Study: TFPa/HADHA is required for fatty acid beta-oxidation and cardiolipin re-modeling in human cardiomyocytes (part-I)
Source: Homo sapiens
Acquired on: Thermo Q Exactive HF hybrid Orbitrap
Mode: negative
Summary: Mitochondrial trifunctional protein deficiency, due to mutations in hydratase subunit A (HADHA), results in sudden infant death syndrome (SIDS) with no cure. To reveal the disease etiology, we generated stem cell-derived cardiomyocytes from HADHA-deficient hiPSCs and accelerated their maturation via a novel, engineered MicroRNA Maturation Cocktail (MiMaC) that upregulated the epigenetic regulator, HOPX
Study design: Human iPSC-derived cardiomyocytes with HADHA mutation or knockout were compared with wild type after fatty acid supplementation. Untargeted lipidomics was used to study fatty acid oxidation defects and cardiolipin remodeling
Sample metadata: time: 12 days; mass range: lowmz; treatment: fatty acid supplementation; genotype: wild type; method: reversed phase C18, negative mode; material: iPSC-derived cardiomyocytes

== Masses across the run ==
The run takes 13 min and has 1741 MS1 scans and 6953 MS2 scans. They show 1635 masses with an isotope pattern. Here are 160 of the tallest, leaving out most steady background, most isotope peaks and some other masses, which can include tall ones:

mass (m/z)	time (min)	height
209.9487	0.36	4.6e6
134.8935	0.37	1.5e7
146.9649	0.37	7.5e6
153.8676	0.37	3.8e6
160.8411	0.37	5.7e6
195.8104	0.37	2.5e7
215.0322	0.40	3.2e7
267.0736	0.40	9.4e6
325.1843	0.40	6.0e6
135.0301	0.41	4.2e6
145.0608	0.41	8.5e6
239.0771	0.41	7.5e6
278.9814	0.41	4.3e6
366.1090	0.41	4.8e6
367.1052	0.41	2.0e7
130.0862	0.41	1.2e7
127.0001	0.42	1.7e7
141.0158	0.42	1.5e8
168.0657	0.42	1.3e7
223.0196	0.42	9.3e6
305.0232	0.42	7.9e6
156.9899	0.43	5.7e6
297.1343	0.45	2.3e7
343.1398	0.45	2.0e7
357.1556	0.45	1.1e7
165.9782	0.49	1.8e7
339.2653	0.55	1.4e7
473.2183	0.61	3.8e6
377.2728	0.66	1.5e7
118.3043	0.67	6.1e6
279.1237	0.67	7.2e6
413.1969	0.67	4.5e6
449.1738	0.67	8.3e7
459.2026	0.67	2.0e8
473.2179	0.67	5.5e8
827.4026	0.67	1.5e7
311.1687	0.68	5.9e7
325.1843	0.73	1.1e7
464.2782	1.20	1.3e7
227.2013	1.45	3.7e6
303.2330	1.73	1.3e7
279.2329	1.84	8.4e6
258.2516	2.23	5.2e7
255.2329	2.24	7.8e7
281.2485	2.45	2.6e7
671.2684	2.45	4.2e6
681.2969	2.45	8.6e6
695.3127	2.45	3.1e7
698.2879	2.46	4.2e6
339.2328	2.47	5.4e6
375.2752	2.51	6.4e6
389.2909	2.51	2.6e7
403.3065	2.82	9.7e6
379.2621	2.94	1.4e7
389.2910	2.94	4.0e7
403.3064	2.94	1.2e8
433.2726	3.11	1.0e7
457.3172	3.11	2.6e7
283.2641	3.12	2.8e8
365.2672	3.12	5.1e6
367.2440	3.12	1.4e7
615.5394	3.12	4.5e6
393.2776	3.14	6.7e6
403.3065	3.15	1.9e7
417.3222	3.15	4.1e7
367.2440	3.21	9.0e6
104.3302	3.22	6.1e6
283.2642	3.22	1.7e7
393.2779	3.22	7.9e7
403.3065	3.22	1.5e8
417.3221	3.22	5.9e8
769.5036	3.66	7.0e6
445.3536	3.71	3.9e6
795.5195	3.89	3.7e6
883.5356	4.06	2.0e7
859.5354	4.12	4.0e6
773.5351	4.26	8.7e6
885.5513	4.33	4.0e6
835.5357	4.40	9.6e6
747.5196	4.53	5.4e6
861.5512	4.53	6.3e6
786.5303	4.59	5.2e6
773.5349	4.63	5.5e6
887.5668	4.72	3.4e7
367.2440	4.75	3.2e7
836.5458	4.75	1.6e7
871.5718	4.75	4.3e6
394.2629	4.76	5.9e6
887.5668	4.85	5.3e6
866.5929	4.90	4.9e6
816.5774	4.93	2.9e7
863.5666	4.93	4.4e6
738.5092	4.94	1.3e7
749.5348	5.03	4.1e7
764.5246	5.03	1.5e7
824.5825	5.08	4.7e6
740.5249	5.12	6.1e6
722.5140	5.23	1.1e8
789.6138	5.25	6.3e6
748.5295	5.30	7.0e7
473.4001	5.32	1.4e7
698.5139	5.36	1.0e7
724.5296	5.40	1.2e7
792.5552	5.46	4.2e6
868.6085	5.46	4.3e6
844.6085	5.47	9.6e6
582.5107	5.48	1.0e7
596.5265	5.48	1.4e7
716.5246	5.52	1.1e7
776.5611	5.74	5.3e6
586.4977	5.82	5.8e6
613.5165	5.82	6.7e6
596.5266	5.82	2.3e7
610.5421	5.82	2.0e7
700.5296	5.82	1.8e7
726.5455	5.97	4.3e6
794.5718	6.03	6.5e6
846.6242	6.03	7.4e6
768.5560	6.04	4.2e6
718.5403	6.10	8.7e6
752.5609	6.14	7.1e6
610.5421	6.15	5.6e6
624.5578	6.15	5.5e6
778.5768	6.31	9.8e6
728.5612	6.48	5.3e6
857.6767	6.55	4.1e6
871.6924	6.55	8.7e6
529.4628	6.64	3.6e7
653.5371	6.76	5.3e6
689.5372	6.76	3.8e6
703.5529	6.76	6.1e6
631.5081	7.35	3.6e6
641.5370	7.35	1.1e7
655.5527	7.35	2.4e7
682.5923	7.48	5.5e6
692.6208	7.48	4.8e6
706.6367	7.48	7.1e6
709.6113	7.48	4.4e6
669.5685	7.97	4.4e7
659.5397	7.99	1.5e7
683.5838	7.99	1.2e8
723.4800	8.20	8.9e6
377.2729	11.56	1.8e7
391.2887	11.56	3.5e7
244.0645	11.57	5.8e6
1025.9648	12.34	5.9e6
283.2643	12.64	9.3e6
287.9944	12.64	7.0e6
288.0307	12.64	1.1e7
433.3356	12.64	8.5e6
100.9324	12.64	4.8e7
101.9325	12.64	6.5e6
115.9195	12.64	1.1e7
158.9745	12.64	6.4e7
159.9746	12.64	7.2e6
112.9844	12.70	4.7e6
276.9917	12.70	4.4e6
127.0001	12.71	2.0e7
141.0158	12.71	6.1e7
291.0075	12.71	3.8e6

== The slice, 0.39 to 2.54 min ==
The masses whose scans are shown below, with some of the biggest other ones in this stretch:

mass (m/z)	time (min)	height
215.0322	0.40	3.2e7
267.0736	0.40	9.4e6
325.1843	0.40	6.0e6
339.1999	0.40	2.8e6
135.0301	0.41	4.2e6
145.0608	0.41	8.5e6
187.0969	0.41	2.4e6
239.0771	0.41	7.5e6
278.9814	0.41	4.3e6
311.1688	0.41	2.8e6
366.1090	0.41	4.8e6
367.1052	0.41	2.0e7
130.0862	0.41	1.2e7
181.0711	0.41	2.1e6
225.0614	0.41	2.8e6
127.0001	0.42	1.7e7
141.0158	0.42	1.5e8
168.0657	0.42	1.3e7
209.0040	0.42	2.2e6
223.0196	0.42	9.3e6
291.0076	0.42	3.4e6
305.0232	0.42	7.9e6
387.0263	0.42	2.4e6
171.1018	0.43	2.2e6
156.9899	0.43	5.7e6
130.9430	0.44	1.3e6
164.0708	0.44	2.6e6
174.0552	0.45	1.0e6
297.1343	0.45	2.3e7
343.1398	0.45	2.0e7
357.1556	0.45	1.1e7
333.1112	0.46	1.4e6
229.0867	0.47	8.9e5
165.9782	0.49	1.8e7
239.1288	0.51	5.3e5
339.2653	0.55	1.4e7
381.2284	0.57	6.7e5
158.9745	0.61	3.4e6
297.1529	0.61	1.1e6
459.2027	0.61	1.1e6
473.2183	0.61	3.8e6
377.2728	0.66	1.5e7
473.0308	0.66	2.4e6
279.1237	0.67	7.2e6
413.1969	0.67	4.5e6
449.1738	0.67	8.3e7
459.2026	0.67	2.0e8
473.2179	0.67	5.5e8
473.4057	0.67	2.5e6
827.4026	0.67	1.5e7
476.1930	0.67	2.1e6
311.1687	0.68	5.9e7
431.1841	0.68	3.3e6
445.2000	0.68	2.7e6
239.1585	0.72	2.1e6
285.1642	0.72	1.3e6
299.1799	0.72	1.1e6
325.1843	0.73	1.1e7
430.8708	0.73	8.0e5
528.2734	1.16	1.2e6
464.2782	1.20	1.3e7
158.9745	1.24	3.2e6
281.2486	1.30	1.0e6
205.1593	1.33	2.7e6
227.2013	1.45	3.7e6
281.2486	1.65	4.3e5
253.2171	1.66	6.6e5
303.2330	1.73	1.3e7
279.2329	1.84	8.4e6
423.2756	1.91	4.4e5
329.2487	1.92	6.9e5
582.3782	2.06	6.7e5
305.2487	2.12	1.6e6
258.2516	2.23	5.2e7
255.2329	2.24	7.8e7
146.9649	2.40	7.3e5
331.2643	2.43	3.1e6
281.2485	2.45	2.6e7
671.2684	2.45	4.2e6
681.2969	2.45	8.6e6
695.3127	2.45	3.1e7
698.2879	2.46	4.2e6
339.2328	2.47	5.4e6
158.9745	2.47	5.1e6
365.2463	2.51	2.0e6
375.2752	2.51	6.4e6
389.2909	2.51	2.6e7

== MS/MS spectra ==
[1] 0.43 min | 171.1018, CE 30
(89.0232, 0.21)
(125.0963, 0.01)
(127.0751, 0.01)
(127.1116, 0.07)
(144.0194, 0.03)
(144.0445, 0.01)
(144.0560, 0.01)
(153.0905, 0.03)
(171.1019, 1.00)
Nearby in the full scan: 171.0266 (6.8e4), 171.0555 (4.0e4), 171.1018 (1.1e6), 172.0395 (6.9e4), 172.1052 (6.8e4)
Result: Ion formula probably C9H15O3-.

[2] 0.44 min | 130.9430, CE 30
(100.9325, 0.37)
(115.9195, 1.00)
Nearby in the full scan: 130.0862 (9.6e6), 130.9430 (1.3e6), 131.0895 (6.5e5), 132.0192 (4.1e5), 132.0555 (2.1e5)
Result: Reads as inorganic or metal-containing ion. Confidence 0.80.

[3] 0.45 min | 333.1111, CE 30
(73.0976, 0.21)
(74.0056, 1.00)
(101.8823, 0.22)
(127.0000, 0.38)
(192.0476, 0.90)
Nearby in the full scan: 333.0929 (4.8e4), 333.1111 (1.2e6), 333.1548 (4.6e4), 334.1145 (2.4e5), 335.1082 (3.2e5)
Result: Ion formula C15H22ClO6-; adduct and structure open. Another ion of the same compound would help confirm this. Much of the strong signal is not assigned to this ion.

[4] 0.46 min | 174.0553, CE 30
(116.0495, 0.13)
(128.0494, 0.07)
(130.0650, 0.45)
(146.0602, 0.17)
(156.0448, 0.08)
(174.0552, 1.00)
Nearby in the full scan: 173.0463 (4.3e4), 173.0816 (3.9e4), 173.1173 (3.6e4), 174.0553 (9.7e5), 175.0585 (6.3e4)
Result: Neutral losses: H2O to 156.0448, CO to 146.0602, CO2 to 130.0650, CH2O2 to 128.0494. No confident formula. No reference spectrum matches.

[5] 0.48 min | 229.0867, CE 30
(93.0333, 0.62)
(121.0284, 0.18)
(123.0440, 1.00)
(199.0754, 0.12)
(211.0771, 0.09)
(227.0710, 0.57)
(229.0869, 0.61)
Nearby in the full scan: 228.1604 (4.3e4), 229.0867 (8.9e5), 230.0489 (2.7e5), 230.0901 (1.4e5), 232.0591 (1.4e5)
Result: C14H13O3-; most likely C14H14O3 as [M-H]-. No structure assigned.

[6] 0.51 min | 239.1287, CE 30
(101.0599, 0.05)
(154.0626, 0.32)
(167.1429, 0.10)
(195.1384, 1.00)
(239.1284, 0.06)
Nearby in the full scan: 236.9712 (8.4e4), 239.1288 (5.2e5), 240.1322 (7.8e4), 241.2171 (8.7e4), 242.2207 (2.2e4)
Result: Neutral losses: CO2 to 195.1384. No confident formula. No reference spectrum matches.

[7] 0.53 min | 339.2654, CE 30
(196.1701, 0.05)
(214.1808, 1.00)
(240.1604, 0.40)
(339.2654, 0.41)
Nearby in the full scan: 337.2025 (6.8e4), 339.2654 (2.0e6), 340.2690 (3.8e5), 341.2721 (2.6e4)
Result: Likely CUDA (internal standard), O=C(O)CCCCCCCCCCCNC(=O)NC1CCCCC1 or a close isomer (C19H36N2O3, [M-H]-). Confidence 0.75.
Annotated peaks: 196.1701 = C12H22NO-; 214.1808 = C12H24NO2-; 240.1604 = C13H22NO3- (loss of C6H13N); 339.2654 = C19H35N2O3- (precursor)

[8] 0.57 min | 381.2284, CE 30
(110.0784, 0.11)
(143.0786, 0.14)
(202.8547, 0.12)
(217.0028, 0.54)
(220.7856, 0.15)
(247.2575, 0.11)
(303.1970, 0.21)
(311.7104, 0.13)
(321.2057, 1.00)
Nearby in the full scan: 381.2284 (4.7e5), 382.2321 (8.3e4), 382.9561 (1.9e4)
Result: Ion formula probably C21H33O6-. A better scan would help confirm this. Much of the strong signal is not assigned to this ion.

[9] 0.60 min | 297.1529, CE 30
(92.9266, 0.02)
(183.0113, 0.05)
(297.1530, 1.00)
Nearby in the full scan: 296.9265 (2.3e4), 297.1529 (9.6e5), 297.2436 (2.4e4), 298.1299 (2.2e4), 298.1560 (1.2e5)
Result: C16H25O3S-; most likely C16H26O3S as [M-H]-. No structure assigned. A better scan would help confirm this. Confidence 0.93.
Annotated peaks: 183.0113 = C8H7O3S-; 297.1530 = C16H25O3S- (precursor)
Possible structures for C16H26O3S [M-H]- (probability): 4-decan-2-ylbenzenesulfonic acid, CCCCCCCCC(C)c1ccc(S(=O)(=O)O)cc1, p=0.16; 4-decan-3-ylbenzenesulfonic acid, CCCCCCCC(CC)c1ccc(S(=O)(=O)O)cc1, p=0.06; C10-LAS, CCCCCCC(CCC)c1ccc(S(=O)(=O)O)cc1, p=0.04; 4-decan-5-ylbenzenesulfonic acid, CCCCCC(CCCC)c1ccc(S(=O)(=O)O)cc1, p=0.03; none of these, p=0.71

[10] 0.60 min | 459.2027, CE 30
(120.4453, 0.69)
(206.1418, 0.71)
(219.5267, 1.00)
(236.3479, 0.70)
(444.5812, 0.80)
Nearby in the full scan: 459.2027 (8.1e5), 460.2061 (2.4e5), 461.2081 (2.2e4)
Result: Ion formula probably C25H31O8-. A better scan would help confirm this. Much of the strong signal is not assigned to this ion.

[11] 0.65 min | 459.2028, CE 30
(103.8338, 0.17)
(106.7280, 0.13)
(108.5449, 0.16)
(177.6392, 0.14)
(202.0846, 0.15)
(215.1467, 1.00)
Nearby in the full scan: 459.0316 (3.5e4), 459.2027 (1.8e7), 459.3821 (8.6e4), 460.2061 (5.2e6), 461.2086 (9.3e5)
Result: Ion formula probably C25H31O8-. A better scan would help confirm this. Much of the strong signal is not assigned to this ion.

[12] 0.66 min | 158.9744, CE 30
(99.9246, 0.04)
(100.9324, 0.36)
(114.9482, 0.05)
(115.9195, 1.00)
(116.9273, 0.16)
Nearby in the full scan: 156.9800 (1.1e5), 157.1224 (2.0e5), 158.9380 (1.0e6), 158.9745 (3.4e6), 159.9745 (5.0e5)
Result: Reads as inorganic or metal-containing ion. Confidence 0.80.

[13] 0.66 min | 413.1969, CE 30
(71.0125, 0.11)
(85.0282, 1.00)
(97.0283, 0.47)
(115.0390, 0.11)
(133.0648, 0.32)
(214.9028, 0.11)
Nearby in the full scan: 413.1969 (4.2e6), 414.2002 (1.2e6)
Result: Appears at about the same time as scan 11, and the two masses fit one molecule, C24H30O6, as [M+HCOO]- there and [M-H]- here. The ion is then C24H29O6-.

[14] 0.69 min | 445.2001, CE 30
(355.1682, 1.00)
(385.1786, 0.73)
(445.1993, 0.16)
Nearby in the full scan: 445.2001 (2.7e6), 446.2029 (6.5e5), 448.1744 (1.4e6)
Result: Neutral losses: C2H4O2 to 385.1786. No confident formula. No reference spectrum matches.

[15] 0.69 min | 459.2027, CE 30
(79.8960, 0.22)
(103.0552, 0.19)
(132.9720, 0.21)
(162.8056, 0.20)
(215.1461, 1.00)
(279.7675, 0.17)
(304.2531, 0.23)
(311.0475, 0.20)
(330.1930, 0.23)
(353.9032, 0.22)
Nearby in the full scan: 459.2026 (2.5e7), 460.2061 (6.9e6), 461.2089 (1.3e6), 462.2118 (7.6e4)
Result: Ion formula probably C25H31O8-. A better scan would help confirm this. Much of the strong signal is not assigned to this ion.

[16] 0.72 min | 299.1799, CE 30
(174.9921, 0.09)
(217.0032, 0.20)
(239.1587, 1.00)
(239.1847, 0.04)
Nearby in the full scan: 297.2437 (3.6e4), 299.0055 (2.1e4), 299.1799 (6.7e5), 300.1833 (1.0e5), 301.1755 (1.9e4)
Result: Neutral losses: C2H4O2 to 239.1587. Tentative formulas, best first: C15H27N2O2S- 0.42. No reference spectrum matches.

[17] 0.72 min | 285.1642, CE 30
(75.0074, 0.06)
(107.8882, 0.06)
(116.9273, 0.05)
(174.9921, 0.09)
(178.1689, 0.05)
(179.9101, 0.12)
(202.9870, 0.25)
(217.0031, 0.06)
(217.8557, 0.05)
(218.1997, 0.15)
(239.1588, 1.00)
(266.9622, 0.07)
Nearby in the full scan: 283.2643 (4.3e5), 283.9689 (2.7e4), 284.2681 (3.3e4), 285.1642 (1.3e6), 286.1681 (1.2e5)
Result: Neutral losses: CH2O2 to 239.1588. Tentative formulas, best first: C14H25N2O2S- 0.15. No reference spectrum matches.

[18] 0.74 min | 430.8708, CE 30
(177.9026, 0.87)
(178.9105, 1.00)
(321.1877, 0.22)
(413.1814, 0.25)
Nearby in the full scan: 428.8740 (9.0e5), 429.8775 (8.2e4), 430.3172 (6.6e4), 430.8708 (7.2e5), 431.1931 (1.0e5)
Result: Reads as inorganic or metal-containing ion. Confidence 0.65.

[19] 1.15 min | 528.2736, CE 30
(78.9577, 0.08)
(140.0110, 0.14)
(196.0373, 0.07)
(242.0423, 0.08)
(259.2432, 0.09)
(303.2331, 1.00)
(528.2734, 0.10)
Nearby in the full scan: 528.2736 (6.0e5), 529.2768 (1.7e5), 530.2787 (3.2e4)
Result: C26H43NO8P-; most likely C26H44NO8P as [M-H]-. No structure assigned. Confidence 0.87.
Annotated peaks: 140.0110 = C2H7NO4P-; 196.0373 = C5H11NO5P-; 259.2432 = C19H31-; 303.2331 = C20H31O2-; 528.2734 = C26H43NO8P- (precursor)
Possible structures for C26H44NO8P [M-H]- (probability): CCCCCC=CCC=CCC=CCC=CCCCC(=O)OC(COC=O)COP(=O)(O)OCCN (in silico), p=0.12; CCCCCC=CCC=CCC=CCC=CCCCC(=O)OCC(COP(=O)(O)OCCN)OC=O (in silico), p=0.06; none of these, p=0.82

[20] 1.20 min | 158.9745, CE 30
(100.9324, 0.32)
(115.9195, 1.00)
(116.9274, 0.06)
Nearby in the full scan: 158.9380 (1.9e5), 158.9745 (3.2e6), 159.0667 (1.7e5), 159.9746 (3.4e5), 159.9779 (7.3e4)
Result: Reads as inorganic or metal-containing ion. Confidence 0.80.

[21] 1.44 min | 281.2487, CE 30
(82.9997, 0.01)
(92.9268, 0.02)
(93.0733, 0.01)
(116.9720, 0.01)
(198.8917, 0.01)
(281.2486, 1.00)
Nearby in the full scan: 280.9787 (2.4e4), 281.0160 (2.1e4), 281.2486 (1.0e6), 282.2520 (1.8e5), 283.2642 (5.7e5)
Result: Ion formula probably C18H33O2-.

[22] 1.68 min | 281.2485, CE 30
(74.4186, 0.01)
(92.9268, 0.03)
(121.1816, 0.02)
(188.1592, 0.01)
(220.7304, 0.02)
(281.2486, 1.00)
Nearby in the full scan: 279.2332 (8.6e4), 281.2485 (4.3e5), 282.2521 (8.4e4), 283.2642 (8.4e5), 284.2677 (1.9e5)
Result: Reads as inorganic or metal-containing ion. A better scan would help confirm this. Confidence 0.78.

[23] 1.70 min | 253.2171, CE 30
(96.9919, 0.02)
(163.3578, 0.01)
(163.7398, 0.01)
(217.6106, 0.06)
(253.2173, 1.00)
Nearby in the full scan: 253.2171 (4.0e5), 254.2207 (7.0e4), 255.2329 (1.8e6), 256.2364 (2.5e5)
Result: Ion formula C16H29O2-; adduct and structure open. A better scan would help confirm this.

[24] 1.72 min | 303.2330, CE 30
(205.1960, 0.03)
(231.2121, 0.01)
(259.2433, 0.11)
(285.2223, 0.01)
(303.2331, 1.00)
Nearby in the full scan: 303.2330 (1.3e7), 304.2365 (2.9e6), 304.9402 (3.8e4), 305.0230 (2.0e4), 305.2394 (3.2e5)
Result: C20H31O2-; most likely C20H32O2 as [M-H]-. No structure assigned. Confidence 0.97.
Annotated peaks: 205.1960 = C15H25- (loss of C5H6O2); 231.2121 = C17H27- (loss of C3H4O2); 259.2433 = C19H31- (loss of CO2); 285.2223 = C20H29O- (loss of H2O); 303.2331 = C20H31O2- (precursor)

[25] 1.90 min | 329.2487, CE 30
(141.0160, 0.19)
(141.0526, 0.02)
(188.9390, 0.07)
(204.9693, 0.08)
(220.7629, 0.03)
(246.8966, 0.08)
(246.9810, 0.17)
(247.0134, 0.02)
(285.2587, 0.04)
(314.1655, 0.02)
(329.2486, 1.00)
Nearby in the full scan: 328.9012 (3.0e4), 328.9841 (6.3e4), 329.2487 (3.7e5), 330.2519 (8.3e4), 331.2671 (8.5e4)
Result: Ion formula probably C22H33O2-.

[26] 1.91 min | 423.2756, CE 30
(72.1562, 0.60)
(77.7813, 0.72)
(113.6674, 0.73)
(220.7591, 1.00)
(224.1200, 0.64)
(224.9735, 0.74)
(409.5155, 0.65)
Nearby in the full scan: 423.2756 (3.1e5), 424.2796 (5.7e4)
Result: Ion formula C24H39O6-; adduct and structure open. A better scan would help confirm this. Much of the strong signal is not assigned to this ion.

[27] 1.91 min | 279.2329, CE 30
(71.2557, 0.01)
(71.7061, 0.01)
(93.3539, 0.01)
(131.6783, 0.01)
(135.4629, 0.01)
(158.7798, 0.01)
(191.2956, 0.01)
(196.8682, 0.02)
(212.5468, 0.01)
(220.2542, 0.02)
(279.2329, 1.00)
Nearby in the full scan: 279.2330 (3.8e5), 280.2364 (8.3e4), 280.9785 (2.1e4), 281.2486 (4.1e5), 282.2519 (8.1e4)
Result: Ion formula C18H31O2-; adduct and structure open. May be an in-source fragment.

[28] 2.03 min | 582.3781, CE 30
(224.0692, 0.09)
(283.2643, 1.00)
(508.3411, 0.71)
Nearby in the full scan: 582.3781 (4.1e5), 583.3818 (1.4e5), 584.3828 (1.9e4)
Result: Likely the lipid LPC 18:0 (C26H54NO7P, [M+CH3COO]-). Confidence 0.75.
Annotated peaks: 224.0692 = C7H15NO5P-; 283.2643 = C18H35O2-; 508.3411 = C25H51NO7P- (loss of C3H6O2)

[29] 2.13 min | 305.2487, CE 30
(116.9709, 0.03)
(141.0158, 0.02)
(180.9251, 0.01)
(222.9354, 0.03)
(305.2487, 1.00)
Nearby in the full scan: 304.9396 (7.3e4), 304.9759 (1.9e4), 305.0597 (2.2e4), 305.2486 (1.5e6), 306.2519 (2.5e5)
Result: Ion formula C20H33O2-; adduct and structure open. A better scan would help confirm this.

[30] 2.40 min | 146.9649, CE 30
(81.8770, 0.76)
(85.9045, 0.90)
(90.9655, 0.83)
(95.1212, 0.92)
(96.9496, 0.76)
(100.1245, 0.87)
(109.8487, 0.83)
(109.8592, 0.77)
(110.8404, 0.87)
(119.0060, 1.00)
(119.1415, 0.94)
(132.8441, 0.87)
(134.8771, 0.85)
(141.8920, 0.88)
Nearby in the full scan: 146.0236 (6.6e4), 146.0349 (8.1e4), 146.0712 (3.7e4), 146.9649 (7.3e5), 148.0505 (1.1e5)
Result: Reads as inorganic or metal-containing ion. Confidence 0.65.

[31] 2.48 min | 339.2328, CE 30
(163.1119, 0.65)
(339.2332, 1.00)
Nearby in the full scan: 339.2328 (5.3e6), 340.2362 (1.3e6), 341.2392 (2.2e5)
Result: [M-H]- of C23H32O2; a weak lead is 2,2`-Methylenebis(6-tert-butyl-p-cresol), Cc1cc(Cc2cc(C)cc(C(C)(C)C)c2O)c(O)c(C(C)(C)C)c1 or something close to it. A better scan would help confirm this. Confidence 0.54.
Annotated peaks: 163.1119 = C11H15O-; 339.2332 = C23H31O2- (precursor)
Possible structures for C23H32O2 [M-H]- (probability): 2,2`-Methylenebis(6-tert-butyl-p-cresol), Cc1cc(Cc2cc(C)cc(C(C)(C)C)c2O)c(O)c(C(C)(C)C)c1, p=0.37; none of these, p=0.63

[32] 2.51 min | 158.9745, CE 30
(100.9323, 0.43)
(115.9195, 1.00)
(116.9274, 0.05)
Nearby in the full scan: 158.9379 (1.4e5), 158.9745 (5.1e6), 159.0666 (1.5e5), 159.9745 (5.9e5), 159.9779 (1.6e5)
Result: Reads as inorganic or metal-containing ion. Confidence 0.80.

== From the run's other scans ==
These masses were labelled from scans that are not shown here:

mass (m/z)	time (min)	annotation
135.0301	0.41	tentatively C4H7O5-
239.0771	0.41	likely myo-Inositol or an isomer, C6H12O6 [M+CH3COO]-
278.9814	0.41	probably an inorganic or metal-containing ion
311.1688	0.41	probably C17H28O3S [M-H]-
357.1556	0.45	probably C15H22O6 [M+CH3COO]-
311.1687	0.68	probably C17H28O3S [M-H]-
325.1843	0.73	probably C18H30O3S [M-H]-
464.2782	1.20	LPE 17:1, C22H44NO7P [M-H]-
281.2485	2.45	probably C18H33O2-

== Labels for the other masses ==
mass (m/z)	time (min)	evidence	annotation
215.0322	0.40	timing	probably [M+Cl]- of the molecule that gives 239.0771 (likely myo-Inositol or an isomer)
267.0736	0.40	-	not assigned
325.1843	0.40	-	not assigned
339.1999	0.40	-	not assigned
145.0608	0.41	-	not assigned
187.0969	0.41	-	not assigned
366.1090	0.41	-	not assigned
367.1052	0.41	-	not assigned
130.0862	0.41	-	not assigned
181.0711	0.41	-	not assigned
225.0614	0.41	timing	probably [M+HCOO]- of the molecule that gives 239.0771 (likely myo-Inositol or an isomer)
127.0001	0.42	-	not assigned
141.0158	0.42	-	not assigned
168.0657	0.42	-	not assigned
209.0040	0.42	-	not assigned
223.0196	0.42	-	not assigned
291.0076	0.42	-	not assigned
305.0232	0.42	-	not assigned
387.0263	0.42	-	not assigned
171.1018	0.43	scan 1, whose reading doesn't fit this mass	not assigned
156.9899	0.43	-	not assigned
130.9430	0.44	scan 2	probably an inorganic or metal-containing ion
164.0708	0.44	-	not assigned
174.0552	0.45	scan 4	not assigned
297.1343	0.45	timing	probably [M-H]- of the molecule that gives 357.1556 (C15H22O6)
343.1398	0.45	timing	probably [M+HCOO]- of the molecule that gives 357.1556 (C15H22O6)
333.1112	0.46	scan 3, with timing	probably [M+Cl]- of the molecule that gives 357.1556 (C15H22O6)
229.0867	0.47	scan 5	probably C14H14O3 [M-H]-
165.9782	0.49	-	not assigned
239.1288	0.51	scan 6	not assigned
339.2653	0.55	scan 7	likely CUDA (internal standard) or an isomer, C19H36N2O3 [M-H]-, often an added standard
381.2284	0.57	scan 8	tentatively C21H33O6- (the spectrum may be mixed)
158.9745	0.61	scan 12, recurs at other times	probably an inorganic or metal-containing ion (perhaps background, or a peak's tail)
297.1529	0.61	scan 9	probably C16H26O3S [M-H]-
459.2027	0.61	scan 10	tentatively C25H31O8- (the spectrum may be mixed)
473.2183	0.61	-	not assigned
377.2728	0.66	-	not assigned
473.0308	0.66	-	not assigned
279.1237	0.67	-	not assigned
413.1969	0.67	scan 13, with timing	probably [M-H]- of the molecule that gives 459.2026 (tentatively C24H30O6)
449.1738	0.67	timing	probably [M+Cl]- of the molecule that gives 459.2026 (tentatively C24H30O6)
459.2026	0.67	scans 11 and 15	tentatively C25H31O8- (the spectrum may be mixed), which with 413.1969, 473.2179, 449.1738, 476.1930 and 827.4026 fits [M+HCOO]- of C24H30O6
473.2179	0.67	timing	probably [M+CH3COO]- of the molecule that gives 459.2026 (tentatively C24H30O6)
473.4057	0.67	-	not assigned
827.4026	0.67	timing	probably [2M-H]- of the molecule that gives 459.2026 (tentatively C24H30O6)
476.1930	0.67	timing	probably [M+NO3]- of the molecule that gives 459.2026 (tentatively C24H30O6)
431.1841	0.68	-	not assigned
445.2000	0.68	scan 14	not assigned
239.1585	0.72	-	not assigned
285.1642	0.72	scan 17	not assigned
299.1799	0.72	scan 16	not assigned
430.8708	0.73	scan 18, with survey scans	probably an isotope peak of 428.8739
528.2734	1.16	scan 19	probably C26H44NO8P [M-H]-
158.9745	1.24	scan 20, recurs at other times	probably an inorganic or metal-containing ion (perhaps background, or a peak's tail)
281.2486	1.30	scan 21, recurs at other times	tentatively C18H33O2- (perhaps background, or a peak's tail)
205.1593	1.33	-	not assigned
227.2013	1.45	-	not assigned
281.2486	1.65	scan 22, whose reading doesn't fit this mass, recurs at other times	not assigned (perhaps background, or a peak's tail)
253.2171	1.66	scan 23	probably C16H29O2-
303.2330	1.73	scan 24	probably C20H32O2 [M-H]-
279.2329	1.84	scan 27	probably C18H31O2-
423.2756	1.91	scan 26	probably C24H39O6- (the spectrum may be mixed)
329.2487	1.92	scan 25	tentatively C22H33O2-
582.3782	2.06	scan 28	likely LPC 18:0, C26H54NO7P [M+CH3COO]-
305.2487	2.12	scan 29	probably C20H33O2-
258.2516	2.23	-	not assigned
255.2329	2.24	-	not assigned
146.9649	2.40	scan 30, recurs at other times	probably an inorganic or metal-containing ion (perhaps background, or a peak's tail)
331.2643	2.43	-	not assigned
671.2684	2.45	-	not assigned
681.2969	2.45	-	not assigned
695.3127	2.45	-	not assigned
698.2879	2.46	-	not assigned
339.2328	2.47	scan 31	tentatively 2,2`-Methylenebis(6-tert-butyl-p-cresol) or an isomer, C23H32O2 [M-H]-, usually a lab contaminant
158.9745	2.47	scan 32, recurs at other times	probably an inorganic or metal-containing ion (perhaps background, or a peak's tail)
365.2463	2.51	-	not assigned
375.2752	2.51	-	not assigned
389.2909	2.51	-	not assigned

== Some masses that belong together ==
- At 0.41 min, 3 masses probably come from one molecule, likely myo-Inositol or an isomer (C6H12O6): 239.0771 [M+CH3COO]-, 225.0614 [M+HCOO]- and 215.0322 [M+Cl]-.
- At 0.45 min, 4 masses probably come from one molecule, C15H22O6: 357.1556 [M+CH3COO]-, 297.1343 [M-H]-, 343.1398 [M+HCOO]- and 333.1112 [M+Cl]-.
- At 0.67 min, 6 masses probably come from one molecule, C24H30O6: 459.2026 [M+HCOO]-, 413.1969 [M-H]-, 473.2179 [M+CH3COO]-, 449.1738 [M+Cl]-, 476.1930 [M+NO3]- and 827.4026 [2M-H]-.